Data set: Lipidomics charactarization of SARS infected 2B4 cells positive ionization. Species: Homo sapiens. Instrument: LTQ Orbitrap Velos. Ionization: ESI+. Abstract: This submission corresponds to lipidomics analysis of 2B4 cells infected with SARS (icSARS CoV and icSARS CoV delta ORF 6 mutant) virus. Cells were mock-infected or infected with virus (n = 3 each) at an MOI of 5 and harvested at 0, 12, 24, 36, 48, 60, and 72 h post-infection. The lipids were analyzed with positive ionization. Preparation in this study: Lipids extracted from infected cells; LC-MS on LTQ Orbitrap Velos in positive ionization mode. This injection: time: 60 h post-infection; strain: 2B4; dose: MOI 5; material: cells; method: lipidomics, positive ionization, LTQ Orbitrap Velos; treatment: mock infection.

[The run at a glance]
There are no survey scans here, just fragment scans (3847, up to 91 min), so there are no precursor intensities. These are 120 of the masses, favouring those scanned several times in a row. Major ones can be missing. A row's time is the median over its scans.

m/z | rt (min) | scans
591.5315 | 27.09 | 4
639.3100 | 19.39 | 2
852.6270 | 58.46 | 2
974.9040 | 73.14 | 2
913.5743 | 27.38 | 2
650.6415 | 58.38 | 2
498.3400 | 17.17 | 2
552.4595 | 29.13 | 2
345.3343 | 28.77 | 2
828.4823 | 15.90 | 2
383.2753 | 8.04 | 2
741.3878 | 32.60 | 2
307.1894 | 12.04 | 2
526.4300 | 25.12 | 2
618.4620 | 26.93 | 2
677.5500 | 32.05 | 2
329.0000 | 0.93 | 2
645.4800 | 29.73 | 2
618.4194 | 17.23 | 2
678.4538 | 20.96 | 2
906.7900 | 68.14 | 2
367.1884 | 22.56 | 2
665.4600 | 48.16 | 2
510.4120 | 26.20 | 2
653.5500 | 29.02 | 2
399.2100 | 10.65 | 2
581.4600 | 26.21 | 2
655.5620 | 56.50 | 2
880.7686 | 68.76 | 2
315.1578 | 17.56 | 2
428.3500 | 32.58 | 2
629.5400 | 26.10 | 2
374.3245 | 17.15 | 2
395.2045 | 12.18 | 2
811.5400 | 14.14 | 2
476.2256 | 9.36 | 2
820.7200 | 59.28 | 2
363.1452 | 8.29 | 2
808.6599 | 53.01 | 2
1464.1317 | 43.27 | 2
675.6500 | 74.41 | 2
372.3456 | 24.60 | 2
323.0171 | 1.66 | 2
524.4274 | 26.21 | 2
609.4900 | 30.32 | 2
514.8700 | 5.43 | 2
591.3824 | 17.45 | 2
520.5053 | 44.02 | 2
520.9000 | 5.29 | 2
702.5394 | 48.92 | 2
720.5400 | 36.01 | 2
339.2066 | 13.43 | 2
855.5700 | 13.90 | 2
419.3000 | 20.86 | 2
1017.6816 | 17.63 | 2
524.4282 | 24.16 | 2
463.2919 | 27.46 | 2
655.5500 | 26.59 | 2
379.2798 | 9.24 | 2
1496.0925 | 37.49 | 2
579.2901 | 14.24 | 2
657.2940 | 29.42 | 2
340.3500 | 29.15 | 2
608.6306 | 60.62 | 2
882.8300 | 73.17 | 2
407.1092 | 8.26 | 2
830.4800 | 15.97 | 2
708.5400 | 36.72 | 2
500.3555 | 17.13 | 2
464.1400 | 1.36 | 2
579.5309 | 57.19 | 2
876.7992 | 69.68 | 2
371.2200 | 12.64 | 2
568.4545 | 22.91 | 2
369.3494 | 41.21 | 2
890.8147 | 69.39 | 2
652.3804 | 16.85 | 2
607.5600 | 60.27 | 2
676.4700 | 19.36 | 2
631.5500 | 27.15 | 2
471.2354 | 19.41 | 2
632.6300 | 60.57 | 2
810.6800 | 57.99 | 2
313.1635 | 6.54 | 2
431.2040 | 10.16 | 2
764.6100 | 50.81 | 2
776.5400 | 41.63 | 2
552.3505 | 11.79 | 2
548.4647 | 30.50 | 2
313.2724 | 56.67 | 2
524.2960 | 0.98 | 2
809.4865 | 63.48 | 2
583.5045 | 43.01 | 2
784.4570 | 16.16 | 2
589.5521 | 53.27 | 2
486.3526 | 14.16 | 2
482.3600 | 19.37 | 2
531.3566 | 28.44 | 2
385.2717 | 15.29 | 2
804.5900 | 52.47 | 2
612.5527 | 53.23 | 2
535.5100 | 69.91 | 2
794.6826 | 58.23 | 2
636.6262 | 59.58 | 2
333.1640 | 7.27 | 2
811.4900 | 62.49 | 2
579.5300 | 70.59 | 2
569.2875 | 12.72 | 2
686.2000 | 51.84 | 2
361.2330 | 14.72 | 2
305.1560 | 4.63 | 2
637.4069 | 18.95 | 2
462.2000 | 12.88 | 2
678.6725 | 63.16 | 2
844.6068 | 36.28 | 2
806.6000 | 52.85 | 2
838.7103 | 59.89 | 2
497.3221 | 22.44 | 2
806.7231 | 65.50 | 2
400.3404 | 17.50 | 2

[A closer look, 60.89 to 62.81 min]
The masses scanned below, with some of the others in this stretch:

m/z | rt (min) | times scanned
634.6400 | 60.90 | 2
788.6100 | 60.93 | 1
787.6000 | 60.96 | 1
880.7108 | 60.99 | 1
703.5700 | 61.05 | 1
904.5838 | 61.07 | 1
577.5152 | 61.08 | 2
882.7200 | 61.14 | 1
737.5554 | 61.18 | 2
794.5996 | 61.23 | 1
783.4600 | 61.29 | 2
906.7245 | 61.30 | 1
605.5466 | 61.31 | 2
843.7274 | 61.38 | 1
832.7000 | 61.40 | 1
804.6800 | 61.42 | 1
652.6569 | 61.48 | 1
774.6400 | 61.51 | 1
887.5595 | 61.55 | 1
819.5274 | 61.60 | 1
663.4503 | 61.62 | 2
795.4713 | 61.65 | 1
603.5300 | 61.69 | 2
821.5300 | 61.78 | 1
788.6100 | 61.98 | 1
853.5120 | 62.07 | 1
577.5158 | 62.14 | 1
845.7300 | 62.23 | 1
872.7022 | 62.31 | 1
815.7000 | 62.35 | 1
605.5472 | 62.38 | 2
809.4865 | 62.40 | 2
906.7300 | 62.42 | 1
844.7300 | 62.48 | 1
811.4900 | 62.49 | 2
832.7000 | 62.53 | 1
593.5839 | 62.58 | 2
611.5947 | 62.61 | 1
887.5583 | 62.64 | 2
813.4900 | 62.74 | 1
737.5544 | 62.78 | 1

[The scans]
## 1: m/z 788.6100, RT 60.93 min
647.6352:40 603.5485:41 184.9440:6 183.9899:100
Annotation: Ion formula probably C44H87NO8P+. This scan alone may not settle the call. Much of the strong signal is not assigned to this ion.

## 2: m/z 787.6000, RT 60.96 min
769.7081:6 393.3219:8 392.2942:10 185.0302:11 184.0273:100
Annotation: Ion formula probably C44H85NO8P+. What was isolated is the M+1 isotope of that ion. Confidence 0.53.

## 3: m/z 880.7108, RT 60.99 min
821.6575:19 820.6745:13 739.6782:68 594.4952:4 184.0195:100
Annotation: Ion formula probably C52H99NO7P+.

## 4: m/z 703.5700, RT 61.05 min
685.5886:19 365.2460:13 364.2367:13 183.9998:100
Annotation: Candidate ion formulas, none certain: C39H80N2O6P+, score 0.42. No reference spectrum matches.

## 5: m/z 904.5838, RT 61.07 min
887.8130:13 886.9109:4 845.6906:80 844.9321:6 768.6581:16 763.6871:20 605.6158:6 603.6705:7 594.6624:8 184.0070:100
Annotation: Ion formula probably C47H87NO13P+. This scan alone may not settle the call. Much of the strong signal is not assigned to this ion.

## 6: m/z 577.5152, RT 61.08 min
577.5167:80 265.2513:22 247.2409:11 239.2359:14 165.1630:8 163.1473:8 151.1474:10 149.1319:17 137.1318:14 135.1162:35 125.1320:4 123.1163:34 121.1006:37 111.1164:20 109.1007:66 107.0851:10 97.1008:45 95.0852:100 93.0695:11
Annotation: The ion is C37H69O4+. Confidence 1.00. Class: Glycerolipids.
Assigned peaks: 93.0695 = C7H9+ | 95.0852 = C7H11+ | 97.1008 = C7H13+ | 107.0851 = C8H11+ | 109.1007 = C8H13+ | 111.1164 = C8H15+ | 121.1006 = C9H13+ | 123.1163 = C9H15+ | 125.1320 = C9H17+ | 135.1162 = C10H15+ | 137.1318 = C10H17+ | 149.1319 = C11H17+ | 151.1474 = C11H19+ | 163.1473 = C12H19+ | 165.1630 = C12H21+ | 239.2359 = C16H31O+ | 247.2409 = C18H31+ | 265.2513 = C18H33O+ | 577.5167 = precursor

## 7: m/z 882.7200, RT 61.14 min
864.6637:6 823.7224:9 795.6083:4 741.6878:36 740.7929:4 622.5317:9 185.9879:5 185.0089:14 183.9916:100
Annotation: Probably PC O-44:4, C52H98NO7P, as [M+H]+. What was isolated is the M+2 isotope of that ion. Confidence 0.70.

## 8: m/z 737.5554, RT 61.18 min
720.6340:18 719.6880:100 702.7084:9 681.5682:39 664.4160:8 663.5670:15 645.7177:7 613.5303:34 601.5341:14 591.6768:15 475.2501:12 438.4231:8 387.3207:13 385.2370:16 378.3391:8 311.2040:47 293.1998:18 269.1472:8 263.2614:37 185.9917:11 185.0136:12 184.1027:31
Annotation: Ion formula probably C42H78N2O6P+. This scan alone may not settle the call.

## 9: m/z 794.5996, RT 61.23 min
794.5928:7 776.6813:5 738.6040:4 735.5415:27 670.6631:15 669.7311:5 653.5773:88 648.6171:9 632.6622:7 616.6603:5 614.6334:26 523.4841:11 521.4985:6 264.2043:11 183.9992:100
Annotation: Ion formula probably C46H85NO7P+.
Assigned peaks: 183.9992 = C3H7NO6P+ | 523.4841 = C37H63O+

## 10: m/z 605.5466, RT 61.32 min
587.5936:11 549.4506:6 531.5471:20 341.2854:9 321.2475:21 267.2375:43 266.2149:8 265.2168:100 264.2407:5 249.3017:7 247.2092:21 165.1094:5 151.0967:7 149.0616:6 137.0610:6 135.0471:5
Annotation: The ion is C39H73O4+. This scan alone may not settle the call.

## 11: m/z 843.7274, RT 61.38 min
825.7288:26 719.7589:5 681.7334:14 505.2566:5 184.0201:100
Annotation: Ion formula probably C49H100N2O6P+. This scan alone may not settle the call.

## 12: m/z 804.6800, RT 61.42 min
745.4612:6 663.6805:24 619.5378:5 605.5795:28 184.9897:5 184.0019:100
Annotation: Ion formula probably C46H95NO7P+. This scan alone may not settle the call.

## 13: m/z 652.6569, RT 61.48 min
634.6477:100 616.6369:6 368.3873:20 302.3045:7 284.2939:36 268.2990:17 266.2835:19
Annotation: Cer 42:0;O2, C42H85NO3, [M+H]+ (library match). Belongs to ceramide.
Assigned peaks: 266.2835 = C18H36N+ | 268.2990 = C18H38N+ | 284.2939 = C18H38NO+ | 302.3045 = C18H40NO2+ | 368.3873 = C24H50NO+ | 616.6369 = C42H82NO+ loss of 2 H2O | 634.6477 = C42H84NO2+ loss of H2O

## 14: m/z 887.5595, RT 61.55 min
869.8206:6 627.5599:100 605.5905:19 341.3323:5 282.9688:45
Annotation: Ion C47H84O13P+, likely [M+H]+ of C47H83O13P; structure open. This scan alone may not settle the call. Confidence 0.78.

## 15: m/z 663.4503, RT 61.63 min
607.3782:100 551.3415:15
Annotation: The ion is C42H64O4P+. This scan alone may not settle the call. Much of the strong signal is not assigned to this ion.

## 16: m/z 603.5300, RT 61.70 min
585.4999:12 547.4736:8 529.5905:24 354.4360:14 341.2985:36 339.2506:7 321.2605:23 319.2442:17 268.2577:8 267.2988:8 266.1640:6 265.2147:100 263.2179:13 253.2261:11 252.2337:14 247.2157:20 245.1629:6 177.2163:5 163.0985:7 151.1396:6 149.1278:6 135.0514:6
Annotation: Ion formula probably C39H71O4+. This scan alone may not settle the call.

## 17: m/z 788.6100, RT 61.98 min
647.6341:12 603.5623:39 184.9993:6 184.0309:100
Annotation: Ion C44H87NO8P+, likely [M+H]+ of C44H86NO8P; structure open. This scan alone may not settle the call. Confidence 0.73.
Assigned peaks: 184.9993 = C7H6O4P+ | 647.6341 = C43H83O3+

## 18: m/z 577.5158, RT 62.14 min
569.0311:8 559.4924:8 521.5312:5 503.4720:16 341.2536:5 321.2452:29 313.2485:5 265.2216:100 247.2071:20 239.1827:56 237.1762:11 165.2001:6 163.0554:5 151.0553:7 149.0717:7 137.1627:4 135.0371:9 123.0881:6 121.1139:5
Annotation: The ion is C37H69O4+. This scan alone may not settle the call.

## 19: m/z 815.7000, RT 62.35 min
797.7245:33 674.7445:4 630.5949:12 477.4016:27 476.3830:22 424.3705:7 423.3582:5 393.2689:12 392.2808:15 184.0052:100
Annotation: Ion formula probably C47H96N2O6P+. This scan alone may not settle the call. Much of the strong signal is not assigned to this ion.

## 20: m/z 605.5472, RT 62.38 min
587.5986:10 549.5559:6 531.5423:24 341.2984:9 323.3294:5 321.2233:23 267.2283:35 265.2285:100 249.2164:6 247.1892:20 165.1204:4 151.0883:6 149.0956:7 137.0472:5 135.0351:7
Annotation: The ion is C39H73O4+. This scan alone may not settle the call.

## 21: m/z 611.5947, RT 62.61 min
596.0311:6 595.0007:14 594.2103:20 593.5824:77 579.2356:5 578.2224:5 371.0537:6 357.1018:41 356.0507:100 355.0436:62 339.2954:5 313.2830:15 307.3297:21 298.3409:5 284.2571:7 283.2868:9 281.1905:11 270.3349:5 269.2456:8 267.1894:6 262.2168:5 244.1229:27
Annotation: Ion formula probably C39H79O4+. Much of the strong signal is not assigned to this ion.

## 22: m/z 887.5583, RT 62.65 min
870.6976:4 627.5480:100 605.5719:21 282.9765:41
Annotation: Ion C45H85NaO13P+, likely [M+Na]+ of C45H85O13P; structure open. Confidence 0.93. Class: Glycerophospholipids. This scan alone may not settle the call.

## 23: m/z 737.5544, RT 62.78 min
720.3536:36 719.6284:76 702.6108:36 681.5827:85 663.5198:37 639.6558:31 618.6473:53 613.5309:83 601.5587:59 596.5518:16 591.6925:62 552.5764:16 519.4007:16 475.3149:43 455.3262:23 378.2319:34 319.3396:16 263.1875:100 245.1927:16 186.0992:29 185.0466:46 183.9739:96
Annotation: Ion formula probably C42H78N2O6P+. This scan alone may not settle the call.

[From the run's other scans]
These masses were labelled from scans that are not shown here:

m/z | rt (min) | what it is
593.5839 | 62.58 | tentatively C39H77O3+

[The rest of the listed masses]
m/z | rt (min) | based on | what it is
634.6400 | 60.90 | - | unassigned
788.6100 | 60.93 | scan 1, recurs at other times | tentatively C44H87NO8P+ (the spectrum may be mixed) (perhaps background, or a peak's tail)
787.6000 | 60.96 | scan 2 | perhaps an isotope peak of C44H85NO8P+
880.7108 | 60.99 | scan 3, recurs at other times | tentatively C52H99NO7P+ (perhaps background, or a peak's tail)
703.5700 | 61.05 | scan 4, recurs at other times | unassigned (perhaps background, or a peak's tail)
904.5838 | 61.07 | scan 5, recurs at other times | tentatively C47H87NO13P+ (the spectrum may be mixed) (perhaps background, or a peak's tail)
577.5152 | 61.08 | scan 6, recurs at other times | C37H69O4+ (perhaps background, or a peak's tail)
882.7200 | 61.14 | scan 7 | perhaps an isotope peak of C52H99NO7P+
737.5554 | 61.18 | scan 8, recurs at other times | tentatively C42H78N2O6P+ (perhaps background, or a peak's tail)
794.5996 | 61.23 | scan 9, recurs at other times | tentatively C46H85NO7P+ (perhaps background, or a peak's tail)
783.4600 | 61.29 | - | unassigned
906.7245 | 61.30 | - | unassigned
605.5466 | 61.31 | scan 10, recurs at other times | probably C39H73O4+ (perhaps background, or a peak's tail)
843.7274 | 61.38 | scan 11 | tentatively C49H100N2O6P+
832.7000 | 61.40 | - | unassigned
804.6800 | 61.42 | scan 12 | tentatively C46H95NO7P+
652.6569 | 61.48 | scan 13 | putatively Cer 42:0;O2, C42H85NO3 [M+H]+
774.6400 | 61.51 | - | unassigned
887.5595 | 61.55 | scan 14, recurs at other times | probably C47H83O13P [M+H]+ (perhaps background, or a peak's tail)
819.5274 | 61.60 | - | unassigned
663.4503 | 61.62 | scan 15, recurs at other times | probably C42H64O4P+ (the spectrum may be mixed) (perhaps background, or a peak's tail)
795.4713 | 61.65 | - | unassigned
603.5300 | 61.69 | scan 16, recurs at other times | tentatively C39H71O4+ (perhaps background, or a peak's tail)
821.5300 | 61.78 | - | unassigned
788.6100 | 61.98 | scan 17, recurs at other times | probably C44H86NO8P [M+H]+ (perhaps background, or a peak's tail)
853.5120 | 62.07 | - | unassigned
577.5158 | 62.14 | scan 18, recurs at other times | probably C37H69O4+ (perhaps background, or a peak's tail)
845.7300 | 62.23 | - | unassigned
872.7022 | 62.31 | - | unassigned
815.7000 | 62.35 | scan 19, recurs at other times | tentatively C47H96N2O6P+ (the spectrum may be mixed) (perhaps background, or a peak's tail)
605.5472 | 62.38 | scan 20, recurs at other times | probably C39H73O4+ (perhaps background, or a peak's tail)
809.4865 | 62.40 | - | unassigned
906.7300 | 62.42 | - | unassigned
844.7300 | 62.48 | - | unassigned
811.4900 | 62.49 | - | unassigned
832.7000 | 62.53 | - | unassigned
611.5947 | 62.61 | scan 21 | tentatively C39H79O4+ (the spectrum may be mixed)
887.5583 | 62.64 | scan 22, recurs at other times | probably C45H85O13P [M+Na]+ (perhaps background, or a peak's tail)
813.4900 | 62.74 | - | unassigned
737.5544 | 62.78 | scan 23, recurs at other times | tentatively C42H78N2O6P+ (perhaps background, or a peak's tail)